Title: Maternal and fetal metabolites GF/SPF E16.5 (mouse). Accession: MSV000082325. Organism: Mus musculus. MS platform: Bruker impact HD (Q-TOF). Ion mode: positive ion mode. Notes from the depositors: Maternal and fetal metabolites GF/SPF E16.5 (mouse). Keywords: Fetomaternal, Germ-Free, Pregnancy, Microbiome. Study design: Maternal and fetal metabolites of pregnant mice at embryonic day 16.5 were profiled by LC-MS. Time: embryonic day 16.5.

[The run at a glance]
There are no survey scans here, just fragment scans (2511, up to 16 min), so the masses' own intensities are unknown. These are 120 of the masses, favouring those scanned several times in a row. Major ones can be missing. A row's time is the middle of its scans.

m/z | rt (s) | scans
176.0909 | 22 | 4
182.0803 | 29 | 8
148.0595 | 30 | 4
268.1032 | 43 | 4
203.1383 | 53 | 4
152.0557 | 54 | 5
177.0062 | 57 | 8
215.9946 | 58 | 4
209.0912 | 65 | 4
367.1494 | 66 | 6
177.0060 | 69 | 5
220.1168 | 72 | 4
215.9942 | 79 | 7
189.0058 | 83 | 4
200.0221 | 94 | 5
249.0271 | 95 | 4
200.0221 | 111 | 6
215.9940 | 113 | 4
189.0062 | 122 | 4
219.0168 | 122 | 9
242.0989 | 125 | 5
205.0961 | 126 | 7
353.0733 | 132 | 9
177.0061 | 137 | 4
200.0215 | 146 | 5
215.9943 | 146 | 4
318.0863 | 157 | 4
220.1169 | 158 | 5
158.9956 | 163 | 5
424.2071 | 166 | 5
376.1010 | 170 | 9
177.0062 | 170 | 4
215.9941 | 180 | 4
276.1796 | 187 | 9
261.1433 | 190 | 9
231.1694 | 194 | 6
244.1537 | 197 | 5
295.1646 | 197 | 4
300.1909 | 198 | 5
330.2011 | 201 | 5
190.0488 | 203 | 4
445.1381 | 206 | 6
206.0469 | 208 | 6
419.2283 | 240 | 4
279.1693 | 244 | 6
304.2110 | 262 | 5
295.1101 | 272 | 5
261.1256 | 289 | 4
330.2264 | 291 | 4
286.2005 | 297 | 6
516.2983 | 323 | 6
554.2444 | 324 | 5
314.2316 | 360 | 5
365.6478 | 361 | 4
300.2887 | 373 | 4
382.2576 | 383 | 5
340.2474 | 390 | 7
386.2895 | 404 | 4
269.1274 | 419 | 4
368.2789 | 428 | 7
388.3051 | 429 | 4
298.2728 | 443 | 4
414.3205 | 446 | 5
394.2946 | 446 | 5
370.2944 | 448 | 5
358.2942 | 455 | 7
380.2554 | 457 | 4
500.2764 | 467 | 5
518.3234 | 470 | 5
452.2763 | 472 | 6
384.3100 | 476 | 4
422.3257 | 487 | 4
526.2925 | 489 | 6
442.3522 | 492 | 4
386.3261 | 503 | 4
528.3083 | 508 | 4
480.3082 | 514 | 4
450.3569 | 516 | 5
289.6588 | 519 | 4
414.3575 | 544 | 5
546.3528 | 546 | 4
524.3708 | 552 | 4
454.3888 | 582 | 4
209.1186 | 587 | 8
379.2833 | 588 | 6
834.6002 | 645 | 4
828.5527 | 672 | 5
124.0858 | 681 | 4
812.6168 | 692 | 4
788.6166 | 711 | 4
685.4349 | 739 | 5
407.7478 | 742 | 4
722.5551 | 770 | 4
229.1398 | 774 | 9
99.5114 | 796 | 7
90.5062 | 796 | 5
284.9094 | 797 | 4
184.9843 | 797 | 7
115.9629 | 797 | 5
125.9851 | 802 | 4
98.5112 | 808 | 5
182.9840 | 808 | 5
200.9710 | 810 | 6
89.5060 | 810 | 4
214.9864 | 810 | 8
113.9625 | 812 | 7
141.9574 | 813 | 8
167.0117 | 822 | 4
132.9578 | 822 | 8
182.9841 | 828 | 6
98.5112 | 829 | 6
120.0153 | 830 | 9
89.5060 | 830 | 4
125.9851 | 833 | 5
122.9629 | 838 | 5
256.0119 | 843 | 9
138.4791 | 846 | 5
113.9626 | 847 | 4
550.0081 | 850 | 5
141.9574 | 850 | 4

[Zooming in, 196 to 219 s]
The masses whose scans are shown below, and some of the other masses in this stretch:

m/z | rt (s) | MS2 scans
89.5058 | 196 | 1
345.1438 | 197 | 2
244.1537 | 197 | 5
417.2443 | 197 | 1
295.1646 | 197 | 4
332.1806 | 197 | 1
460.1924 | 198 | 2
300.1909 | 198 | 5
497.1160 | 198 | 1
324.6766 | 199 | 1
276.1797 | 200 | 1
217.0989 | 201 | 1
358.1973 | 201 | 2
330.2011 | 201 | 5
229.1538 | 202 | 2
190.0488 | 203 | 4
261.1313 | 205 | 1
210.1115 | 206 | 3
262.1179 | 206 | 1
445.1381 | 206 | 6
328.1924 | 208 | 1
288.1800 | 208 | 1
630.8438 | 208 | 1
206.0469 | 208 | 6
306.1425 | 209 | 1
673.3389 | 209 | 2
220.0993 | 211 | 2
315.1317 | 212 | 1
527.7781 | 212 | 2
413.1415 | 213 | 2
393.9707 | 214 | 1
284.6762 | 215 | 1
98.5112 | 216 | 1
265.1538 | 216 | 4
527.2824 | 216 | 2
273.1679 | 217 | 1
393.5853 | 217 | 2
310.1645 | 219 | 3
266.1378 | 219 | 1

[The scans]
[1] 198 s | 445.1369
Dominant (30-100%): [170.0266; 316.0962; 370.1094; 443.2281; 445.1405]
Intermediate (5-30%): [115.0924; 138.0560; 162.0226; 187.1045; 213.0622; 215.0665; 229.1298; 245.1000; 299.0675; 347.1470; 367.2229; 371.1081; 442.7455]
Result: Precursor loses C5H7NO3 to 316.0962.

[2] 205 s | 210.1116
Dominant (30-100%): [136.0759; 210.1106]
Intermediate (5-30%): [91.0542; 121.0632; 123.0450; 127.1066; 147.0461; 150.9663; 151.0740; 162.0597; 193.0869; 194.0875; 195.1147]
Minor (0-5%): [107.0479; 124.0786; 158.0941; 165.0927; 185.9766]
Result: Ion C11H16NO3+, likely [M+H]+ of C11H15NO3; structure open. This scan alone may not settle the call. (p = 0.82).
Chance of each structure for C11H15NO3 [M+H]+:
- Tyrosine ethyl ester, CCOC(=O)C(N)Cc1ccc(O)cc1, p=32%
- not listed, p=68%
Peaks:
- 210.1106: precursor
- 151.0740: C9H11O2+ loss of C2H5NO
- 136.0759: C8H10NO+ loss of C3H6O2
- 121.0632: C8H9O+ loss of C3H7NO2
- 107.0479: C7H7O+
- 91.0542: C7H7+

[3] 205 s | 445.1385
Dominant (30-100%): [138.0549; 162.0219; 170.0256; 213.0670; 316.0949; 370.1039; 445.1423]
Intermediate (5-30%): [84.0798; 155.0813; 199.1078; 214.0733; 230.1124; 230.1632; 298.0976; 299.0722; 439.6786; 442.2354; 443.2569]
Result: Precursor loses C2H5NO2 to 370.1039, C5H7NO3 to 316.0949. Low-mass fragments fit 138.0549 C7H8NO2+, 84.0798 C5H10N+. Commonly read as 84.0798 (lysine or pipecolate immonium), though other structures fit. Tentative formulas, best first: C17H25N4O8S+, score 0.11.

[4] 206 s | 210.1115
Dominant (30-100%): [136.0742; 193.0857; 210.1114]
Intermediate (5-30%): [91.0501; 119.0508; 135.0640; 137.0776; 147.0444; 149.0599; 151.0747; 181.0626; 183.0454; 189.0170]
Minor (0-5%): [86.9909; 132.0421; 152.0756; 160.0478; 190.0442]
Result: [M+H]+ of C11H15NO3, probably Tyrosine ethyl ester, CCOC(=O)C(N)Cc1ccc(O)cc1. (p = 0.77). Likely class: Carboxylic acids and derivatives.
Chance of each structure for C11H15NO3 [M+H]+:
- Tyrosine ethyl ester, CCOC(=O)C(N)Cc1ccc(O)cc1, p=77%
- not listed, p=23%
Peaks:
- 210.1114: precursor
- 193.0857: C11H13O3+ loss of NH3
- 151.0747: C9H11O2+ loss of C2H5NO
- 149.0599: C9H9O2+ loss of C2H7NO
- 147.0444: C9H7O2+
- 136.0742: C8H10NO+ tyrosine immonium
- 132.0421: C8H6NO+

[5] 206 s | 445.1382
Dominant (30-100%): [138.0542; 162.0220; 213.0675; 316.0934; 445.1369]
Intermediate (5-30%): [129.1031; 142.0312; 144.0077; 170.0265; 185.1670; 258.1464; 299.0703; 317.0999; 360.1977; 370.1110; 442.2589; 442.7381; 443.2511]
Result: Precursor loses C5H7NO3 to 316.0934.

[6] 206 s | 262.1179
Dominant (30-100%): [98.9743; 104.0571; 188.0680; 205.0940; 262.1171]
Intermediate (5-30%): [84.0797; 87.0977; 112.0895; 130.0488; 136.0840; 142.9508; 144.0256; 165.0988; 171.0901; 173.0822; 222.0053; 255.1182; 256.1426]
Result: [M+H]+ of C13H15N3O3; a weak lead is Glycyl-tryptophan, NCC(=O)NC(Cc1c[nH]c2ccccc12)C(=O)O or something close to it.

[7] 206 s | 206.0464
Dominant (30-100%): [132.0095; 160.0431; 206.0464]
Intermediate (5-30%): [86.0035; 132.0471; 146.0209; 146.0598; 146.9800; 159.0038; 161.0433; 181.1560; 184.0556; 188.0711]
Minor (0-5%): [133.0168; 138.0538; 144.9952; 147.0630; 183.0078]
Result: Ion C7H12NO4S+, likely [M+H]+ of C7H11NO4S; structure open.

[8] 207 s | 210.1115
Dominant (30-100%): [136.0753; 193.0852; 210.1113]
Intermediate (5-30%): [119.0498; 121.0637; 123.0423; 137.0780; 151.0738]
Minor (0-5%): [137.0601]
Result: C11H15NO3, [M+H]+: Tyrosine ethyl ester or an isomer (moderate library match). CCOC(=O)C(N)Cc1ccc(O)cc1. (Organic acids and derivatives > Carboxylic acids and derivatives).
Peaks:
- 210.1113: precursor
- 193.0852: C11H13O3+ loss of NH3
- 151.0738: C9H11O2+ loss of C2H5NO
- 136.0753: C8H10NO+ loss of C3H6O2
- 123.0423: C7H7O2+ loss of C4H9NO
- 121.0637: C8H9O+ loss of C3H7NO2
- 119.0498: C8H7O+ loss of C3H9NO2

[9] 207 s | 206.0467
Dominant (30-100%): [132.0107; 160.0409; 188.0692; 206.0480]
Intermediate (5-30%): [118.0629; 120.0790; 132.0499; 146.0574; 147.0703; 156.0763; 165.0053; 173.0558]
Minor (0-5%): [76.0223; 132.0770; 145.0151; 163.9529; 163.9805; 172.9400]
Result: Ion C7H12NO4S+, likely [M+H]+ of C7H11NO4S; structure open. (p = 0.88). Likely class: Carboxylic acids and derivatives.
Chance of each structure for C7H11NO4S [M+H]+:
- 2-ethoxycarbonyl-1,3-thiazolidine-4-carboxylic acid, CCOC(=O)C1NC(C(=O)O)CS1, p=18%
- CC(C(=O)O)C1NC(C(=O)O)CS1 (in silico), p=9%
- not listed, p=73%
Peaks:
- 206.0480: precursor
- 160.0409: C6H10NO2S+ loss of CH2O2
- 132.0107: C4H6NO2S+ loss of C3H6O2
- 76.0223: C2H6NS+

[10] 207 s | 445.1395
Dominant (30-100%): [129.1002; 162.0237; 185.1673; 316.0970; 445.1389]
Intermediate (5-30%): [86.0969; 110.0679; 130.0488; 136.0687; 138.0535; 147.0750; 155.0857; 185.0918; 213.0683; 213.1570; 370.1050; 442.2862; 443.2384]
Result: Precursor loses C2H5NO2 to 370.1050, C5H7NO3 to 316.0970. Low-mass fragments fit 86.0969 C5H12N+. Commonly read as 86.0969 (leucine or isoleucine immonium), though other structures fit.

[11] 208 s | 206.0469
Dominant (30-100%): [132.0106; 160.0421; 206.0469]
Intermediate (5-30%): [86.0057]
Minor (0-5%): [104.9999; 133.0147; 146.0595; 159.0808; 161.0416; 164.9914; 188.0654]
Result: Ion C7H12NO4S+, likely [M+H]+ of C7H11NO4S; structure open. (p = 0.94). Likely class: Carboxylic acids and derivatives.
Chance of each structure for C7H11NO4S [M+H]+:
- 2-ethoxycarbonyl-1,3-thiazolidine-4-carboxylic acid, CCOC(=O)C1NC(C(=O)O)CS1, p=18%
- CC(C(=O)O)C1NC(C(=O)O)CS1 (in silico), p=9%
- not listed, p=73%
Peaks:
- 206.0469: precursor
- 160.0421: C6H10NO2S+ loss of CH2O2
- 132.0106: C4H6NO2S+ loss of C3H6O2
- 104.9999: C3H5O2S+
- 86.0057: C3H4NS+

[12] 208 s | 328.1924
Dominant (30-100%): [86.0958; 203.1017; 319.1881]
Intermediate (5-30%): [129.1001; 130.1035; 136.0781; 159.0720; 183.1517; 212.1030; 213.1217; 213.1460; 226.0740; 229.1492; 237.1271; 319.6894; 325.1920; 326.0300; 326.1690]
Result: Precursor loses C3H9NO2 to 237.1271. Low-mass fragments fit 86.0958 C5H12N+. Commonly read as 86.0958 (leucine or isoleucine immonium), though other structures fit.

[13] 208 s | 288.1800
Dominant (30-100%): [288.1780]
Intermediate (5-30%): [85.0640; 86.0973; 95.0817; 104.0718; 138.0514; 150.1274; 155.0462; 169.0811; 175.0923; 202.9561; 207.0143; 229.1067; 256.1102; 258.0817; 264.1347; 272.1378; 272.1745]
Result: Ion formula probably C14H26NO5+. This spectrum alone may not be enough to confirm it.

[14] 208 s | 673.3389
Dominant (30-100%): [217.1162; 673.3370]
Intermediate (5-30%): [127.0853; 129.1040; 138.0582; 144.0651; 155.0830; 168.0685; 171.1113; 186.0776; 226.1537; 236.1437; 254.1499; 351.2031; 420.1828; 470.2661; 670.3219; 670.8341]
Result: Ion C29H49N6O12+, likely [M+H]+ of C29H48N6O12; structure open. (p = 0.84). Likely class: Polypeptides. This scan alone may not settle the call.
Chance of each structure for C29H48N6O12 [M+H]+:
- CC(=O)NC1C(OC(C)C(NC(=O)C2CCCN2C(=O)C(NC(=O)C2CCCN2C(=O)CN)C(C)C)C(=O)O)OC(CO)C(O)C1O (in silico), p=12%
- not listed, p=88%
Peaks:
- 673.3370: precursor
- 236.1437: C17H18N+
- 226.1537: C11H20N3O2+
- 171.1113: C8H15N2O2+
- 144.0651: C6H10NO3+
- 127.0853: C6H11N2O+

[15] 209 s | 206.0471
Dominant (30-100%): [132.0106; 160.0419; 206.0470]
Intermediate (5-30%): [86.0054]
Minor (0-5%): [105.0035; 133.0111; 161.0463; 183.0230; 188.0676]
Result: Ion C7H12NO4S+, likely [M+H]+ of C7H11NO4S; structure open. (p = 0.93). Likely class: Carboxylic acids and derivatives.
Chance of each structure for C7H11NO4S [M+H]+:
- 2-ethoxycarbonyl-1,3-thiazolidine-4-carboxylic acid, CCOC(=O)C1NC(C(=O)O)CS1, p=18%
- CC(C(=O)O)C1NC(C(=O)O)CS1 (in silico), p=9%
- not listed, p=73%
Peaks:
- 206.0470: precursor
- 160.0419: C6H10NO2S+ loss of CH2O2
- 132.0106: C4H6NO2S+ loss of C3H6O2
- 86.0054: C3H4NS+

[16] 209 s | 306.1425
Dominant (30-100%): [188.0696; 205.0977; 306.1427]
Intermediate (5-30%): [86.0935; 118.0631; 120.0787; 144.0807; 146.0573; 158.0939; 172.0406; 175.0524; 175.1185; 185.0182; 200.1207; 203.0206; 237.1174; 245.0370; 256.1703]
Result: Low-mass fragments fit 144.0807 C10H10N+.

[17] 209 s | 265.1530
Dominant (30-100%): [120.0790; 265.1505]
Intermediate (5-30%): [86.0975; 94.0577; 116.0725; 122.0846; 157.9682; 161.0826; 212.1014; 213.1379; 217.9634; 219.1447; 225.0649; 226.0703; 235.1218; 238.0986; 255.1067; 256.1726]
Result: Ion formula probably C14H21N2O3+. (p = 0.62). Likely class: Carboxylic acids and derivatives.
Peaks:
- 265.1505: precursor
- 120.0790: C8H10N+

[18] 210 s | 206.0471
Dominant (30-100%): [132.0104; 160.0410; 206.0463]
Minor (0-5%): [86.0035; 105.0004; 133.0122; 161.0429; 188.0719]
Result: Ion C7H12NO4S+, likely [M+H]+ of C7H11NO4S; structure open. (p = 0.94). Likely class: Carboxylic acids and derivatives.
Chance of each structure for C7H11NO4S [M+H]+:
- 2-ethoxycarbonyl-1,3-thiazolidine-4-carboxylic acid, CCOC(=O)C1NC(C(=O)O)CS1, p=18%
- CC(C(=O)O)C1NC(C(=O)O)CS1 (in silico), p=9%
- not listed, p=73%
Peaks:
- 206.0463: precursor
- 160.0410: C6H10NO2S+ loss of CH2O2
- 132.0104: C4H6NO2S+ loss of C3H6O2
- 105.0004: C3H5O2S+

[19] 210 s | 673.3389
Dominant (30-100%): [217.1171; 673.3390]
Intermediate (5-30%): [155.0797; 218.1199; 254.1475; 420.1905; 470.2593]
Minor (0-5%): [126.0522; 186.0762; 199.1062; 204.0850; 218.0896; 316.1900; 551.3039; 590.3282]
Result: Ion C29H49N6O12+, likely [M+H]+ of C29H48N6O12; structure open. (p = 0.86). Likely class: Polypeptides.
Chance of each structure for C29H48N6O12 [M+H]+:
- CC(=O)NC1C(OC(C)C(NC(=O)C2CCCN2C(=O)C(NC(=O)C2CCCN2C(=O)CN)C(C)C)C(=O)O)OC(CO)C(O)C1O (in silico), p=15%
- not listed, p=85%
Peaks:
- 673.3390: precursor
- 470.2593: C21H36N5O7+
- 420.1905: C12H30N5O11+
- 316.1900: C19H26NO3+
- 254.1475: C12H20N3O3+
- 155.0797: C7H11N2O2+

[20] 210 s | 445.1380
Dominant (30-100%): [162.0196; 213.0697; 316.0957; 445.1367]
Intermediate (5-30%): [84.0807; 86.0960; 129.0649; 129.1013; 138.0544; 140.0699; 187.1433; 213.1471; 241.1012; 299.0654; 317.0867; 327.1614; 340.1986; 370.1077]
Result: Precursor loses C5H7NO3 to 316.0957. Low-mass fragments fit 86.0960 C5H12N+, 84.0807 C5H10N+. Commonly read as 86.0960 (leucine or isoleucine immonium), though other structures fit. Tentative formulas, best first: C25H21N2O6+, score 0.09.

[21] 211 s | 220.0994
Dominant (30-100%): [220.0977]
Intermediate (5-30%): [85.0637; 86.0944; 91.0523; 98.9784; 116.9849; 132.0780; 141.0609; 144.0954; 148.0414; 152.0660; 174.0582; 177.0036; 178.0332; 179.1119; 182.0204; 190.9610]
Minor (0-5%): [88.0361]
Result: Precursor loses C2H6O to 174.0582. Low-mass fragments fit 86.0944 C5H12N+. Commonly read as 86.0944 (leucine or isoleucine immonium), though other structures fit.

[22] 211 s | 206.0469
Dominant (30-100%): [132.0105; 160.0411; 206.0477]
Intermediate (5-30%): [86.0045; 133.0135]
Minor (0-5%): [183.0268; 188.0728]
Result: Ion C7H12NO4S+, likely [M+H]+ of C7H11NO4S; structure open. (p = 0.93). Likely class: Carboxylic acids and derivatives.
Chance of each structure for C7H11NO4S [M+H]+:
- 2-ethoxycarbonyl-1,3-thiazolidine-4-carboxylic acid, CCOC(=O)C1NC(C(=O)O)CS1, p=18%
- CC(C(=O)O)C1NC(C(=O)O)CS1 (in silico), p=9%
- not listed, p=73%
Peaks:
- 206.0477: precursor
- 160.0411: C6H10NO2S+ loss of CH2O2
- 132.0105: C4H6NO2S+ loss of C3H6O2
- 86.0045: C3H4NS+

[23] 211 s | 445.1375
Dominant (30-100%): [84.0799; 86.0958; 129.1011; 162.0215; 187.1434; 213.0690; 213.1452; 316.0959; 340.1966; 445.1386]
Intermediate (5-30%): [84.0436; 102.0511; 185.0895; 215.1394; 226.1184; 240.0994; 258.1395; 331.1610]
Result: Precursor loses C5H7NO3 to 316.0959. Low-mass fragments fit 86.0958 C5H12N+, 84.0799 C5H10N+. Commonly read as 86.0958 (leucine or isoleucine immonium), 84.0799 (lysine or pipecolate immonium), though other structures fit.

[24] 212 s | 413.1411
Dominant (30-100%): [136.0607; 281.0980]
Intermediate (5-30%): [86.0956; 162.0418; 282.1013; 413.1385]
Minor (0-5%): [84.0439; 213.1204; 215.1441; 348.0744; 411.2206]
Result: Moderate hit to N6-Threonylcarbamoyladenosine, CC(O)C(NC(=O)Nc1ncnc2c1ncn2C1OC(CO)C(O)C1O)C(=O)O; C15H20N6O8 as [M+H]+. The formula is firmer than the structure. (Purine nucleosides).
Peaks:
- 413.1385: precursor
- 281.0980: C10H13N6O4+

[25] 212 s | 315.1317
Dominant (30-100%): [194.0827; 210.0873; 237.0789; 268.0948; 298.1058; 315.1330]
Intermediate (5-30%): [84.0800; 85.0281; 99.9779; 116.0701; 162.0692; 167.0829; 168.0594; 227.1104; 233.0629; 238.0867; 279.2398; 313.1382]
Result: Precursor loses NH3 to 298.1058. Tentative formulas, best first: C17H19N2O4+, score 0.61. If right, neutral C17H18N2O4, [M+H]+. If C17H19N2O4+: fragments: 298.1058 C17H16NO4+, 268.0948 C16H14NO3+, 238.0867 C15H12NO2+, 167.0829 C13H11+, 116.0701 C5H10NO2+, 85.0281 C4H5O2+, 84.0800 C5H10N+.

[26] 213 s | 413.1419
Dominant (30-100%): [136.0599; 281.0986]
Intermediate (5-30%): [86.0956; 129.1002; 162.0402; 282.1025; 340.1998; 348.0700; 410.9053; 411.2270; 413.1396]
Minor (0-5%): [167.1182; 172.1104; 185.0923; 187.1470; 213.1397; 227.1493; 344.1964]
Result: [M+H]+ of C15H20N6O8; probably N6-Threonylcarbamoyladenosine, CC(O)C(NC(=O)Nc1ncnc2c1ncn2C1OC(CO)C(O)C1O)C(=O)O or a near isomer. (p = 0.87). Likely class: Purine nucleosides.
Chance of each structure for C15H20N6O8 [M+H]+:
- N6-Threonylcarbamoyladenosine, CC(O)C(NC(=O)Nc1ncnc2c1ncn2C1OC(CO)C(O)C1O)C(=O)O, p=38%
- CC(O)C(NC(=O)N(c1ncnc2nc[nH]c12)C1OC(CO)C(O)C1O)C(=O)O, p=5%
- CC(O)C(NC(=O)Nc1ncnc2nc[nH]c12)C(=O)OC1OC(CO)C(O)C1O, p=3%
- not listed, p=54%
Peaks:
- 413.1396: precursor
- 281.0986: C10H13N6O4+
- 162.0402: C6H4N5O+
- 86.0956: C5H12N+

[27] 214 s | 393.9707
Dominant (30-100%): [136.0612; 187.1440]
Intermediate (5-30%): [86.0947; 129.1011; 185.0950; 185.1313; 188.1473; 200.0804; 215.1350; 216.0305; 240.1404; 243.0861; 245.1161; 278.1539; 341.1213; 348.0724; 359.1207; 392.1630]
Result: Low-mass fragments fit 86.0947 C5H12N+. Commonly read as 86.0947 (leucine or isoleucine immonium), though other structures fit.

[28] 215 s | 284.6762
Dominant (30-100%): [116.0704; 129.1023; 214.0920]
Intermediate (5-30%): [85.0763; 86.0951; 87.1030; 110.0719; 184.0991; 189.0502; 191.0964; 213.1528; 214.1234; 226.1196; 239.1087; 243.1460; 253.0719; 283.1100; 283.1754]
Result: Unknown.

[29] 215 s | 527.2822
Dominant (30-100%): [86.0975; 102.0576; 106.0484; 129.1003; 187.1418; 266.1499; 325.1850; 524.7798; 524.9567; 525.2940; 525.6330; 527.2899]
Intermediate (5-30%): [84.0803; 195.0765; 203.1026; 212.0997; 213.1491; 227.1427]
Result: Low-mass fragments fit 106.0484 C3H8NO3+, 84.0803 C5H10N+. Commonly read as 84.0803 (lysine or pipecolate immonium), though other structures fit.

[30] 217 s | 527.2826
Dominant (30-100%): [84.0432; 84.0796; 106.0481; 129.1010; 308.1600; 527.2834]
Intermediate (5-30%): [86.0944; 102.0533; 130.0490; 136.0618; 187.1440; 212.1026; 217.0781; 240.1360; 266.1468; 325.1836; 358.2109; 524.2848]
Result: Low-mass fragments fit 130.0490 C5H8NO3+, 106.0481 C3H8NO3+, 102.0533 C4H8NO2+, 86.0944 C5H12N+, 84.0796 C5H10N+. Commonly read as 86.0944 (leucine or isoleucine immonium), 84.0796 (lysine or pipecolate immonium), though other structures fit.

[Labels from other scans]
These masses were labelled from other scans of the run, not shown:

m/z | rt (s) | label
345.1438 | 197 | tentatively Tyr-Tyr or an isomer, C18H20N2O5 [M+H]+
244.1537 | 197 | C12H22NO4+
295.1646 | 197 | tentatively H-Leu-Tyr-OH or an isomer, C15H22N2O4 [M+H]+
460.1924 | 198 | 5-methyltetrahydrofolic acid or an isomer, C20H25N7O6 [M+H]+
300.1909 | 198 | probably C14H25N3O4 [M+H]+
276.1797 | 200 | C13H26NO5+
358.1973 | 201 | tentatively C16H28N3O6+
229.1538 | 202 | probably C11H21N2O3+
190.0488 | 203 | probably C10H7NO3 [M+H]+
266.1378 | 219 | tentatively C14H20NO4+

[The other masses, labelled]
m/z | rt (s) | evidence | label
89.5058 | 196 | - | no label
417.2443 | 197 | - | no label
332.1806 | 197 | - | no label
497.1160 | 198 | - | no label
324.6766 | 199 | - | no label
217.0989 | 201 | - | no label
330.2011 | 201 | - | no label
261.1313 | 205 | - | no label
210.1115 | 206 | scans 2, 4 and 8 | likely Tyrosine ethyl ester, C11H15NO3 [M+H]+
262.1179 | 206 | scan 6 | tentatively Glycyl-tryptophan or an isomer, C13H15N3O3 [M+H]+
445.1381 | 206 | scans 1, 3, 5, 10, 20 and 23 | no label
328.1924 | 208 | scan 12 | no label
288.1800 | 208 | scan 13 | tentatively C14H26NO5+
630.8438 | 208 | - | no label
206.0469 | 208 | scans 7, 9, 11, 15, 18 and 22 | probably C7H11NO4S [M+H]+
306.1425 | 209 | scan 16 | no label
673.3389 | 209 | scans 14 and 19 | probably C29H48N6O12 [M+H]+
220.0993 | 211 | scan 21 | no label
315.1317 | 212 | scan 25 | no label
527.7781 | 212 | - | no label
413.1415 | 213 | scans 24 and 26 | likely N6-Threonylcarbamoyladenosine or an isomer, C15H20N6O8 [M+H]+
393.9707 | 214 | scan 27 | no label
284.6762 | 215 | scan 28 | no label
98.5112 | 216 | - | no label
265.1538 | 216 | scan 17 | tentatively C14H21N2O3+
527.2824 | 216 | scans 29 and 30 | no label
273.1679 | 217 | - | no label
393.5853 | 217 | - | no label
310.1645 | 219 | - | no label